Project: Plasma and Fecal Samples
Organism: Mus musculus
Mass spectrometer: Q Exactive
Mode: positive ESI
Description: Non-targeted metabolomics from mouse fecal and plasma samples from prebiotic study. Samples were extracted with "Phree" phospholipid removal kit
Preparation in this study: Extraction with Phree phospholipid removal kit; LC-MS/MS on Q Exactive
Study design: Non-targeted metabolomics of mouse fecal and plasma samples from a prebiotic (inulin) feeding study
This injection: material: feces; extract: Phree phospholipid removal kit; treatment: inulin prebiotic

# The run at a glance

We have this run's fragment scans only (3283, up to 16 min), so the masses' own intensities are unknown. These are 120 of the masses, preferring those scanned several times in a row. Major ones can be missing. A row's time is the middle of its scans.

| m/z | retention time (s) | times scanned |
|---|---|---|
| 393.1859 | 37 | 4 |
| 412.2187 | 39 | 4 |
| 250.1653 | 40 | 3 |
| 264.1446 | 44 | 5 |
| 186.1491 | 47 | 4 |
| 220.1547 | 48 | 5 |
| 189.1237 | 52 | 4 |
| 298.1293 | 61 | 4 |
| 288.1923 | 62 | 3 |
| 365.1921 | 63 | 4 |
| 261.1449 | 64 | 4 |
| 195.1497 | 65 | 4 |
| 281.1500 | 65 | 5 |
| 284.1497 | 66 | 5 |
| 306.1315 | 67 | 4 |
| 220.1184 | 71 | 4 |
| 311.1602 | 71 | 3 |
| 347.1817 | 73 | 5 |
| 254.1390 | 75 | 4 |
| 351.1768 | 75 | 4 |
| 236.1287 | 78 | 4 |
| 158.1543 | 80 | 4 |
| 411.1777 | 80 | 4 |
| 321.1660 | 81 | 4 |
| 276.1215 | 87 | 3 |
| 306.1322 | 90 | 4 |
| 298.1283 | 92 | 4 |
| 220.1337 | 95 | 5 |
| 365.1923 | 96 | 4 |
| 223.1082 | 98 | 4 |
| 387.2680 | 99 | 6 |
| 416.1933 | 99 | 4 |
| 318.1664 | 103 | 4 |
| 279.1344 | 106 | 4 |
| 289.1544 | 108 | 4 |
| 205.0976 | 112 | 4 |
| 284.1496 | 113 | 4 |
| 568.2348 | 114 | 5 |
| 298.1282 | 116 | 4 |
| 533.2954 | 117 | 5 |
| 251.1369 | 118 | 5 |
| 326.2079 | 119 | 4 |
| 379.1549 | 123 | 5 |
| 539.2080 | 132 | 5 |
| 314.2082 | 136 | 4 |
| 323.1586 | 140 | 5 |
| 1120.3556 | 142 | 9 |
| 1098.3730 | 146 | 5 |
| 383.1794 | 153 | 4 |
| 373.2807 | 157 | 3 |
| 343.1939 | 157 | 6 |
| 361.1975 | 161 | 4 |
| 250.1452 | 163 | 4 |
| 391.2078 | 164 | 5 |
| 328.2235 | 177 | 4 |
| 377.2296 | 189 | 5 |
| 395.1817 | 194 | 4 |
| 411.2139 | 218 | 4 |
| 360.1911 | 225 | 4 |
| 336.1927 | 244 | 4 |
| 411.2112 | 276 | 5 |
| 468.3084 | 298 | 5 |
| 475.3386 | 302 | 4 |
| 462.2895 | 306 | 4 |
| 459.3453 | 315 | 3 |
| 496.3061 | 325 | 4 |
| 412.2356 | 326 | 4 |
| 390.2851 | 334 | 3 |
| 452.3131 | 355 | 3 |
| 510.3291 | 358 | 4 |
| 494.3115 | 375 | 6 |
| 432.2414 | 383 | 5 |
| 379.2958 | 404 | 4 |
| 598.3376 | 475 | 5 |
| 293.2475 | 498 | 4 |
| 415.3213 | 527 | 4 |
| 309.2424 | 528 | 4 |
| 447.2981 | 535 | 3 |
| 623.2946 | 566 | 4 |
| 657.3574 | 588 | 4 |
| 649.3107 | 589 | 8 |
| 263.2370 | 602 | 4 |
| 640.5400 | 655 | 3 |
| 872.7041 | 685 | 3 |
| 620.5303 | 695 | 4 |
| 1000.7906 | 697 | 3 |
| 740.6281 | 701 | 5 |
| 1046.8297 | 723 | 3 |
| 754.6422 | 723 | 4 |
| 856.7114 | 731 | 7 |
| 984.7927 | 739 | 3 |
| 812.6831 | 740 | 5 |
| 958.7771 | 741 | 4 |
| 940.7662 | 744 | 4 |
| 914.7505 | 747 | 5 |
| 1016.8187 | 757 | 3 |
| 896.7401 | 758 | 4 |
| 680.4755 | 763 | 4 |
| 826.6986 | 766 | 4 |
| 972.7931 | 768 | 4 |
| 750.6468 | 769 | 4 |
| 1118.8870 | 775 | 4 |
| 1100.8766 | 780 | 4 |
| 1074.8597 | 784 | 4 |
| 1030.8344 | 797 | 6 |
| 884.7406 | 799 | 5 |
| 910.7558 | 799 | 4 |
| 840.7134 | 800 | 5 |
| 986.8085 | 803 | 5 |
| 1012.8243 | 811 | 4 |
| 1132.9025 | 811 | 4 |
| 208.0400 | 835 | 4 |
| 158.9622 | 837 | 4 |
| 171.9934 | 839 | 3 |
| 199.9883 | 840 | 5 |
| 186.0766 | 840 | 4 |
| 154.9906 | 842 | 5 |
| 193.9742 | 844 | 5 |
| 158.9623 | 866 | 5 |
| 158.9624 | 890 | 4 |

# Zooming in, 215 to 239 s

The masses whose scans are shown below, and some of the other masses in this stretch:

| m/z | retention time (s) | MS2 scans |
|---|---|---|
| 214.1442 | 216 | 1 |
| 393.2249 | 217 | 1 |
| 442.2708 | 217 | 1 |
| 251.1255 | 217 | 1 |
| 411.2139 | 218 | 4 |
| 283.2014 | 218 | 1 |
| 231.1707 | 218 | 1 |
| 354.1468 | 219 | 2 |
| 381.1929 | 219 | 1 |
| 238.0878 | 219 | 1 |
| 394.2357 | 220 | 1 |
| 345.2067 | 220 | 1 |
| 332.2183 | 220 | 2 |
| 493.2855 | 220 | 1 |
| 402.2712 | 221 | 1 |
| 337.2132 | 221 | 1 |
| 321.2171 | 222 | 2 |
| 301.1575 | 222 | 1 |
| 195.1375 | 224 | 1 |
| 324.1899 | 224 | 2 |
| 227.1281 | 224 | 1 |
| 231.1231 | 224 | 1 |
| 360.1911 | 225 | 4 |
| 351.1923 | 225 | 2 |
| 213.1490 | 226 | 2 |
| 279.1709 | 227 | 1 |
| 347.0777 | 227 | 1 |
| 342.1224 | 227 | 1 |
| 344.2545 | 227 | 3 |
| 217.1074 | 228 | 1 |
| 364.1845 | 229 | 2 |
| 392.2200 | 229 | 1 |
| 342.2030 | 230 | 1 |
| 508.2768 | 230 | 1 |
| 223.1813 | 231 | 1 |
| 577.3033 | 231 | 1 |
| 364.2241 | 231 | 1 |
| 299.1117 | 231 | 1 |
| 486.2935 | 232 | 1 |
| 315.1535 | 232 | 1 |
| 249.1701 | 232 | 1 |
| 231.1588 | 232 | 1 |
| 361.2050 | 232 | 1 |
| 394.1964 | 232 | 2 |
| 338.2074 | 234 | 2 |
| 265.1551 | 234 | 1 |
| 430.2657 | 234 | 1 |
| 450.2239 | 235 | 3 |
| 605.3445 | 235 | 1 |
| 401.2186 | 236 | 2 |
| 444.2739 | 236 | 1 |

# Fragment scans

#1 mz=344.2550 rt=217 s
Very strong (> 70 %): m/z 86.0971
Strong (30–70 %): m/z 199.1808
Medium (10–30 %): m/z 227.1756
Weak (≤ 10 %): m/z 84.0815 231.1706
Ion C17H34N3O4+, likely [M+H]+ of C17H33N3O4; structure open.
Possible structures for C17H33N3O4 [M+H]+ (probability):
Ile-Ile-Val, CCC(C)C(N)C(=O)NC(C(=O)NC(C(=O)O)C(C)C)C(C)CC, p=0.18
Leu-Ile-Val, CCC(C)C(NC(=O)C(N)CC(C)C)C(=O)NC(C(=O)O)C(C)C, p=0.07
Ile-Leu-Val, CCC(C)C(N)C(=O)NC(CC(C)C)C(=O)NC(C(=O)O)C(C)C, p=0.07
Leu-Leu-Val, CC(C)CC(N)C(=O)NC(CC(C)C)C(=O)NC(C(=O)O)C(C)C, p=0.05
none of these, p=0.63
Peak formulas, by exact mass:
86.0971 C5H12N+
199.1808 C11H23N2O+
227.1756 C12H23N2O2+
231.1706 C11H23N2O3+

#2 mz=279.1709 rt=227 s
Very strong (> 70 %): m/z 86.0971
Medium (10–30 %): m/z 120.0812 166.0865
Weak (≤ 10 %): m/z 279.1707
Likely H-Leu-Phe-OH, CC(C)CC(N)C(=O)NC(Cc1ccccc1)C(=O)O or a close isomer (C15H22N2O3, [M+H]+).
Possible structures for C15H22N2O3 [M+H]+ (probability):
H-Leu-Phe-OH, CC(C)CC(N)C(=O)NC(Cc1ccccc1)C(=O)O, p=0.28
H-Ile-Phe, CCC(C)C(N)C(=O)NC(Cc1ccccc1)C(=O)O, p=0.06
none of these, p=0.66
Peak formulas, by exact mass:
86.0971 C5H12N+
120.0812 C8H10N+
166.0865 C9H12NO2+
279.1707 C15H23N2O3+ (precursor)

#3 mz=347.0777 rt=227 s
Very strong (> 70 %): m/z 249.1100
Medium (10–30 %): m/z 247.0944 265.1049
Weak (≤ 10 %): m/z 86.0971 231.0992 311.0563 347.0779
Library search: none. No confident formula.

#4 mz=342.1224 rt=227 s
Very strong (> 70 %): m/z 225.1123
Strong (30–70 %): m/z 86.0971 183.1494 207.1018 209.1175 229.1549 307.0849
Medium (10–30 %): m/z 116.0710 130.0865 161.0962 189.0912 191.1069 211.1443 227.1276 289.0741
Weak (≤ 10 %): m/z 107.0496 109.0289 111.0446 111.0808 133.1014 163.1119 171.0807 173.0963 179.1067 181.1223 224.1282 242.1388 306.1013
Best ion formula, uncertain: C12H24NO8S+. Some main peaks are unassigned, so the spectrum may be mixed.

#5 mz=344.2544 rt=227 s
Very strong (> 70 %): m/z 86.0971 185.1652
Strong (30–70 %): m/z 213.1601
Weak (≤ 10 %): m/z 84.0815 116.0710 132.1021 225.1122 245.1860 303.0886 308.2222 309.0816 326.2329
Tentatively Val-Leu-Ile, CCC(C)C(NC(=O)C(CC(C)C)NC(=O)C(N)C(C)C)C(=O)O or a related isomer (C17H33N3O4, [M+H]+).
Peak formulas, by exact mass:
86.0971 C5H12N+
185.1652 C10H21N2O+
213.1601 C11H21N2O2+
245.1860 C12H25N2O3+ (C5H9NO lost)

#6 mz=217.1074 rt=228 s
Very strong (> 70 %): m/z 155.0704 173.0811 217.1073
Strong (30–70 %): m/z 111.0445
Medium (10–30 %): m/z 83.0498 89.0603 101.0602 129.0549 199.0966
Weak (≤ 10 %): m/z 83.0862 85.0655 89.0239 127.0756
Tentatively Lactone G (AA-DEG), O=C1CCCCC(=O)OCCOCCO1 (C10H16O5, [M+H]+).
Possible structures for C10H16O5 [M+H]+ (probability):
Lactone G (AA-DEG), O=C1CCCCC(=O)OCCOCCO1, p=0.63
none of these, p=0.37
Peak formulas, by exact mass:
83.0498 C5H7O+
89.0603 C4H9O2+
101.0602 C5H9O2+
111.0445 C6H7O2+
127.0756 C7H11O2+ (C3H6O3 lost)
129.0549 C6H9O3+ (C4H8O2 lost)
155.0704 C8H11O3+ (C2H6O2 lost)
173.0811 C8H13O4+ (C2H4O lost)
199.0966 C10H15O4+ (H2O lost)
217.1073 C10H17O5+ (precursor)

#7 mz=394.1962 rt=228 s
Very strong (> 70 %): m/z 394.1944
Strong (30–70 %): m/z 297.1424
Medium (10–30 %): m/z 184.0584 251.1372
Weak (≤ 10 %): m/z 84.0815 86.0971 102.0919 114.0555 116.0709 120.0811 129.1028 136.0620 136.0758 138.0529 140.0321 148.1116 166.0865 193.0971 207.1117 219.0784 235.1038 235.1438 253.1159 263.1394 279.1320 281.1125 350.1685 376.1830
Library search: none. No confident formula. Small ions: 136.0620 C5H6N5+, 129.1028 C6H13N2O+, 120.0811 C8H10N+, 116.0709 C5H10NO2+, 114.0555 C5H8NO2+, 102.0919 C5H12NO+, 86.0971 C5H12N+, 84.0815 C5H10N+. Possible markers: 120.0811 (phenylalanine immonium), 86.0971 (leucine or isoleucine immonium).

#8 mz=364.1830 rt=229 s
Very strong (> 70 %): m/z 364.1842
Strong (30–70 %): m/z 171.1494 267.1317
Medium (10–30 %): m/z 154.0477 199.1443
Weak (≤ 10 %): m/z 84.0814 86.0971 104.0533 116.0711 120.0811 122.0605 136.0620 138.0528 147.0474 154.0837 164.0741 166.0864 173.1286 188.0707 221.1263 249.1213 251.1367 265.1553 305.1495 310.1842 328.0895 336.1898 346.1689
Ion C16H27N3NaO5+, likely [M+Na]+ of C16H27N3O5; structure open. This ion alone may not settle the call.
Peak formulas, by exact mass:
86.0971 C5H12N+
120.0811 C8H10N+
138.0528 C5H9NNaO2+
154.0477 C5H9NNaO3+
154.0837 C6H13NNaO2+
166.0864 C9H12NO2+
171.1494 C9H19N2O+
173.1286 C8H17N2O2+
188.0707 C11H10NO2+
199.1443 C10H19N2O2+
221.1263 C10H18N2NaO2+
265.1553 C14H21N2O3+ (C2H6NNaO2 lost)
267.1317 C11H20N2NaO4+ (C5H7NO lost)
364.1842 C16H27N3NaO5+ (precursor)

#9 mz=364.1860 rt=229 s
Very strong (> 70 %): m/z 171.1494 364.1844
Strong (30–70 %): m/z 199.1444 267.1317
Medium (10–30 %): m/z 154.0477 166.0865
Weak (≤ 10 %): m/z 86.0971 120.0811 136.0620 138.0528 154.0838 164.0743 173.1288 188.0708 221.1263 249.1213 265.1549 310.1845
Ion C16H27N3NaO5+, likely [M+Na]+ of C16H27N3O5; structure open. This ion alone may not settle the call.
Peak formulas, by exact mass:
120.0811 C8H10N+
138.0528 C5H9NNaO2+
154.0477 C5H9NNaO3+
166.0865 C9H12NO2+
171.1494 C9H19N2O+
199.1444 C10H19N2O2+
221.1263 C10H18N2NaO2+
265.1549 C14H21N2O3+ (C2H6NNaO2 lost)
267.1317 C11H20N2NaO4+ (C5H7NO lost)
364.1844 C16H27N3NaO5+ (precursor)

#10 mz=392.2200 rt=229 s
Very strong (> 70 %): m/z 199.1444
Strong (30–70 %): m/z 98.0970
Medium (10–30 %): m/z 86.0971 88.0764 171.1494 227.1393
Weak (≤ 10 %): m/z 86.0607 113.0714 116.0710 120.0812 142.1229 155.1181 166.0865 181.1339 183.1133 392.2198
Best ion formula, uncertain: C20H30N3O5+.
Peak formulas, by exact mass:
86.0607 C4H8NO+
86.0971 C5H12N+
88.0764 C4H10NO+
98.0970 C6H12N+
120.0812 C8H10N+
142.1229 C8H16NO+
155.1181 C8H15N2O+
166.0865 C9H12NO2+
171.1494 C9H19N2O+
199.1444 C10H19N2O2+
227.1393 C11H19N2O3+
392.2198 C20H30N3O5+ (precursor)

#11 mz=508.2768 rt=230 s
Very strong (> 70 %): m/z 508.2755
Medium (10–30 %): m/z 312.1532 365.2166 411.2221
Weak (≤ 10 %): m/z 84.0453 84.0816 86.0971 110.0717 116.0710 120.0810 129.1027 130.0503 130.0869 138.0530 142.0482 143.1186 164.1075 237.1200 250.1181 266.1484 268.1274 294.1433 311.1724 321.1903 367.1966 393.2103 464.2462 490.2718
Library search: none. No confident formula. Small ions: 164.1075 C10H14NO+, 143.1186 C7H15N2O+, 130.0869 C6H12NO2+, 130.0503 C5H8NO3+, 129.1027 C6H13N2O+, 120.0810 C8H10N+, 116.0710 C5H10NO2+, 110.0717 C5H8N3+, 86.0971 C5H12N+, 84.0816 C5H10N+, 84.0453 C4H6NO+. Possible markers: 120.0810 (phenylalanine immonium), 86.0971 (leucine or isoleucine immonium), 84.0816 (lysine or pipecolate immonium).

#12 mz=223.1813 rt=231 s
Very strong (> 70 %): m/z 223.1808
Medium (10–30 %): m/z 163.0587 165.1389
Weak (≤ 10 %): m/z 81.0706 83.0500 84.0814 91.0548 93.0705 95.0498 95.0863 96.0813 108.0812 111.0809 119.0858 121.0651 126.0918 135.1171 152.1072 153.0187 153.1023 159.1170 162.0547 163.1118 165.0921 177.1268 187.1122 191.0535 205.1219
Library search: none. No confident formula. Small ions: 165.1389 C10H17N2+, 152.1072 C9H14NO+, 126.0918 C7H12NO+, 121.0651 C8H9O+, 119.0858 C9H11+, 111.0809 C7H11O+, 108.0812 C7H10N+, 96.0813 C6H10N+, 95.0863 C7H11+, 95.0498 C6H7O+, 93.0705 C7H9+, 91.0548 C7H7+, 84.0814 C5H10N+, 83.0500 C5H7O+, 81.0706 C6H9+.

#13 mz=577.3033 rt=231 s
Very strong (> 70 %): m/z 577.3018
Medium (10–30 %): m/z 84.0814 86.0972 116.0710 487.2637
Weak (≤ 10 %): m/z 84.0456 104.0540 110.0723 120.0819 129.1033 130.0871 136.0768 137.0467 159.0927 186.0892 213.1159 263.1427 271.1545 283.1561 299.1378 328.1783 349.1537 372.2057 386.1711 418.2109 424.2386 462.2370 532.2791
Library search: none. No confident formula. Small ions: 159.0927 C10H11N2+, 130.0871 C6H12NO2+, 129.1033 C6H13N2O+, 116.0710 C5H10NO2+, 86.0972 C5H12N+, 84.0814 C5H10N+. Possible markers: 159.0927 (tryptophan immonium), 86.0972 (leucine or isoleucine immonium), 84.0814 (lysine or pipecolate immonium).

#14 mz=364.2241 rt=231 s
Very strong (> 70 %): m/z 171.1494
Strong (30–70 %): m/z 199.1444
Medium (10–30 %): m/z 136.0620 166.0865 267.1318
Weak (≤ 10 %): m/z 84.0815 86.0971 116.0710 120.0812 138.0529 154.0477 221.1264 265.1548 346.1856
Likely Val-Val-Phe, CC(C)C(N)C(=O)NC(C(=O)NC(Cc1ccccc1)C(=O)O)C(C)C or a close isomer (C19H29N3O4, [M+H]+). Likely class: Polypeptides.
Peak formulas, by exact mass:
120.0812 C8H10N+
166.0865 C9H12NO2+
171.1494 C9H19N2O+
199.1444 C10H19N2O2+
265.1548 C14H21N2O3+ (C5H9NO lost)

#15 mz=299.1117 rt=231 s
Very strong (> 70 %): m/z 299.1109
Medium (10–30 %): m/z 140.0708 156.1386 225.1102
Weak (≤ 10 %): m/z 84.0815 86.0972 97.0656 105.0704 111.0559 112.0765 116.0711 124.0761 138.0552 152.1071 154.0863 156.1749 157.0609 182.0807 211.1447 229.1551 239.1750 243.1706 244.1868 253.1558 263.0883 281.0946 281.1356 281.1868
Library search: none. No confident formula. Small ions: 157.0609 C6H9N2O3+, 152.1071 C9H14NO+, 140.0708 C7H10NO2+, 138.0552 C7H8NO2+, 124.0761 C7H10NO+, 116.0711 C5H10NO2+, 112.0765 C6H10NO+, 111.0559 C5H7N2O+, 105.0704 C8H9+, 97.0656 C6H9O+, 86.0972 C5H12N+, 84.0815 C5H10N+. Possible markers: 86.0972 (leucine or isoleucine immonium), 84.0815 (lysine or pipecolate immonium).

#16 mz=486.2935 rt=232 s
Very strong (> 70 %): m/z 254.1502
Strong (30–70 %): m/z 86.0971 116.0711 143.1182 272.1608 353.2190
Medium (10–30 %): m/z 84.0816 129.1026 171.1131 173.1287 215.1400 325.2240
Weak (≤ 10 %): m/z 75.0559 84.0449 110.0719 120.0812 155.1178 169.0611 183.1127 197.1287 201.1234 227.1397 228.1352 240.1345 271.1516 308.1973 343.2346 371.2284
Best ion formula, uncertain: C22H40N5O7+. The call may need more than this one scan.
Peak formulas, by exact mass:
84.0816 C5H10N+
86.0971 C5H12N+
110.0719 C5H8N3+
116.0711 C5H10NO2+
120.0812 C8H10N+
129.1026 C6H13N2O+
143.1182 C7H15N2O+
155.1178 C8H15N2O+
169.0611 C7H9N2O3+
171.1131 C8H15N2O2+
173.1287 C8H17N2O2+
183.1127 C9H15N2O2+
201.1234 C9H17N2O3+
215.1400 C10H19N2O3+
227.1397 C11H19N2O3+
240.1345 C11H18N3O3+
254.1502 C12H20N3O3+
271.1516 C9H23N2O7+
272.1608 C12H22N3O4+
308.1973 C16H26N3O3+
343.2346 C16H31N4O4+
353.2190 C17H29N4O4+
371.2284 C17H31N4O5+

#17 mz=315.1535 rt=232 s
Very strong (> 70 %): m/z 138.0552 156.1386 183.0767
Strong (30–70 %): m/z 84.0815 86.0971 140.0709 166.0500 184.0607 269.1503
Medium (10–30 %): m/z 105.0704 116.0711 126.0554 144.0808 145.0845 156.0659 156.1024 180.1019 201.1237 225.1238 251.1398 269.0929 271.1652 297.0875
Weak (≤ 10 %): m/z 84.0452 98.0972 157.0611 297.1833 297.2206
Ion formula C14H23N2O6+; adduct and structure open.
Peak formulas, by exact mass:
84.0452 C4H6NO+
84.0815 C5H10N+
86.0971 C5H12N+
98.0972 C6H12N+
105.0704 C8H9+
116.0711 C5H10NO2+
126.0554 C6H8NO2+
138.0552 C7H8NO2+
140.0709 C7H10NO2+
144.0808 C10H10N+
156.0659 C7H10NO3+
156.1024 C8H14NO2+
156.1386 C9H18NO+
157.0611 C6H9N2O3+
166.0500 C8H8NO3+
180.1019 C10H14NO2+
183.0767 C8H11N2O3+
184.0607 C8H10NO4+
201.1237 C9H17N2O3+
225.1238 C11H17N2O3+ (C3H6O3 lost)
251.1398 C13H19N2O3+ (CH2O2 + H2O lost)
269.1503 C13H21N2O4+ (CH2O2 lost)
271.1652 C13H23N2O4+ (CO2 lost)

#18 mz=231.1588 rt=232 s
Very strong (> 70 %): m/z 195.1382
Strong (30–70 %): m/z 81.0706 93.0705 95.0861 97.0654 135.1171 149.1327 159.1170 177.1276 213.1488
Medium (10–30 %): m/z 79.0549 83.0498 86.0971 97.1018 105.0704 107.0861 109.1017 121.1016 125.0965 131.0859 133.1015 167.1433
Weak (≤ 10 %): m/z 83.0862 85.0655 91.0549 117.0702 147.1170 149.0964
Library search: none. No confident formula. Mass differences fit H2O to 213.1488, 2 H2O to 195.1382, 3 H2O to 177.1276, CH2O2 + H2O to 167.1433. Small ions: 167.1433 C11H19O+, 125.0965 C8H13O+, 109.1017 C8H13+, 97.1018 C7H13+, 97.0654 C6H9O+, 95.0861 C7H11+, 86.0971 C5H12N+, 85.0655 C5H9O+, 83.0862 C6H11+, 83.0498 C5H7O+, 81.0706 C6H9+.

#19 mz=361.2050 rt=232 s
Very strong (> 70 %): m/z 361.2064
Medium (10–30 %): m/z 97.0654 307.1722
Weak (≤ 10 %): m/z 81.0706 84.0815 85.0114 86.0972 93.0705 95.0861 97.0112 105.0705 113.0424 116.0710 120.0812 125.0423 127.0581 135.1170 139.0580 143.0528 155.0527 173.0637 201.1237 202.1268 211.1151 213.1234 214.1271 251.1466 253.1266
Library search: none. No confident formula. Small ions: 135.1170 C10H15+, 120.0812 C8H10N+, 116.0710 C5H10NO2+, 105.0705 C8H9+, 97.0654 C6H9O+, 95.0861 C7H11+, 93.0705 C7H9+, 86.0972 C5H12N+, 84.0815 C5H10N+, 81.0706 C6H9+. Possible markers: 120.0812 (phenylalanine immonium), 86.0972 (leucine or isoleucine immonium), 84.0815 (lysine or pipecolate immonium).

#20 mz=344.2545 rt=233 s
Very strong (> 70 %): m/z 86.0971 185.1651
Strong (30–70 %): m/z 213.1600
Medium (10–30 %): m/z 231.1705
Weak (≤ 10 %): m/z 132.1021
Tentatively Val-Leu-Ile, CCC(C)C(NC(=O)C(CC(C)C)NC(=O)C(N)C(C)C)C(=O)O or a related isomer (C17H33N3O4, [M+H]+).
Peak formulas, by exact mass:
86.0971 C5H12N+
132.1021 C6H14NO2+
185.1651 C10H21N2O+
213.1600 C11H21N2O2+
231.1705 C11H23N2O3+

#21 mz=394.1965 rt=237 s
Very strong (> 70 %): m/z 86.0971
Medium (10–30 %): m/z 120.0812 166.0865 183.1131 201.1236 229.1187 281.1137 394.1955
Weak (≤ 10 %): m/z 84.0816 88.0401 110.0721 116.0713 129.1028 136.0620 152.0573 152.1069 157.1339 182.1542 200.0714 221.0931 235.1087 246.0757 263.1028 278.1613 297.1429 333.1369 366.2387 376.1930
Ion C19H28N3O6+, likely [M+H]+ of C19H27N3O6; structure open.
Peak formulas, by exact mass:
84.0816 C5H10N+
86.0971 C5H12N+
116.0713 C5H10NO2+
120.0812 C8H10N+
166.0865 C9H12NO2+
182.1542 C11H20NO+
183.1131 C9H15N2O2+
201.1236 C9H17N2O3+
229.1187 C10H17N2O4+
235.1087 C12H15N2O3+
246.0757 C13H12NO4+
263.1028 C13H15N2O4+
278.1613 C12H24NO6+
281.1137 C13H17N2O5+
394.1955 C19H28N3O6+ (precursor)

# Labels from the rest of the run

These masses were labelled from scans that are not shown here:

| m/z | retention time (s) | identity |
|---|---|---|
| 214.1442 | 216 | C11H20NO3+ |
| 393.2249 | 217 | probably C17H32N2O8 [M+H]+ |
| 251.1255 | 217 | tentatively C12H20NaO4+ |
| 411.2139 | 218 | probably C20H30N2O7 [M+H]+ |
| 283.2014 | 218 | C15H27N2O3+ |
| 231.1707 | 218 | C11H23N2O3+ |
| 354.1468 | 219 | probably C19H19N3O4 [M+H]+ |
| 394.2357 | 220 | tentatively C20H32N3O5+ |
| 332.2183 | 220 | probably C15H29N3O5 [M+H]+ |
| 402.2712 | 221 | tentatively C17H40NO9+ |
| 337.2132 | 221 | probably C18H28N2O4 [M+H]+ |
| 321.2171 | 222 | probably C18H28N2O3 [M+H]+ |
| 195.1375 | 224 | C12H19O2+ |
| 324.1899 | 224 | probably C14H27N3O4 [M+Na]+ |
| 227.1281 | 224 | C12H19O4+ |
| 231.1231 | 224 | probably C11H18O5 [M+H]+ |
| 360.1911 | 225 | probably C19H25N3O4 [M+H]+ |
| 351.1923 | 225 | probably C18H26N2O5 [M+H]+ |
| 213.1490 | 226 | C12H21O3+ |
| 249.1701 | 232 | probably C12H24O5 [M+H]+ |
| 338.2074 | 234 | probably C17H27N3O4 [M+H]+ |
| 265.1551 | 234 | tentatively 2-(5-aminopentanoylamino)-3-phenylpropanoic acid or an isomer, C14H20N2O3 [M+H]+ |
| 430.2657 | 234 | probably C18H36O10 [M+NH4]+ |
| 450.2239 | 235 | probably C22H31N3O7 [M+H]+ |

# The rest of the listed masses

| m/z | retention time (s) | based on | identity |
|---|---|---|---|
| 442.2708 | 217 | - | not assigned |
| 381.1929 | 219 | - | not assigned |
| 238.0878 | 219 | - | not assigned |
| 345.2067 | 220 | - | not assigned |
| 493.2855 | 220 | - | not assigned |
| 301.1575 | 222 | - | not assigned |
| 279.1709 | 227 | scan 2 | likely H-Leu-Phe-OH or an isomer, C15H22N2O3 [M+H]+ |
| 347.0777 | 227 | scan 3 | not assigned |
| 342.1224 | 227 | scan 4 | tentatively C12H24NO8S+ (the spectrum may be mixed) |
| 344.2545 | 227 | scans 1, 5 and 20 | tentatively Val-Leu-Ile or an isomer, C17H33N3O4 [M+H]+ |
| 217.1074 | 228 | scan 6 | tentatively Lactone G (AA-DEG), C10H16O5 [M+H]+, usually a lab contaminant |
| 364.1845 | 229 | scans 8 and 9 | probably C16H27N3O5 [M+Na]+ |
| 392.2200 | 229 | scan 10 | tentatively C20H30N3O5+ |
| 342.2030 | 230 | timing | probably [M+H]+ of the molecule that gives 364.1845 (C16H27N3O5) |
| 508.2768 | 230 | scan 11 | not assigned |
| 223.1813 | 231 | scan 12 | not assigned |
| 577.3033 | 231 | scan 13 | not assigned |
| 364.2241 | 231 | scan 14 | likely Val-Val-Phe or an isomer, C19H29N3O4 [M+H]+ |
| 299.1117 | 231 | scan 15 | not assigned |
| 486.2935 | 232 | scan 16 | tentatively C22H40N5O7+ |
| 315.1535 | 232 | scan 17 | C14H23N2O6+ |
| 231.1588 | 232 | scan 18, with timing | probably [M+H-H2O]+ of the molecule that gives 249.1701 (C12H24O5) |
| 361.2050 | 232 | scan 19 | not assigned |
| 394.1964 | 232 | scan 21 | probably C19H27N3O6 [M+H]+ |
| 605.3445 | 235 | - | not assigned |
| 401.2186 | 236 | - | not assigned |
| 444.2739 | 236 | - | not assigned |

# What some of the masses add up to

- At 229 s, 2 masses probably come from one molecule, C16H27N3O5: 364.1845 [M+Na]+ and 342.2030 [M+H]+.
- At 232 s, 2 masses probably come from one molecule, C12H24O5: 249.1701 [M+H]+ and 231.1588 [M+H-H2O]+.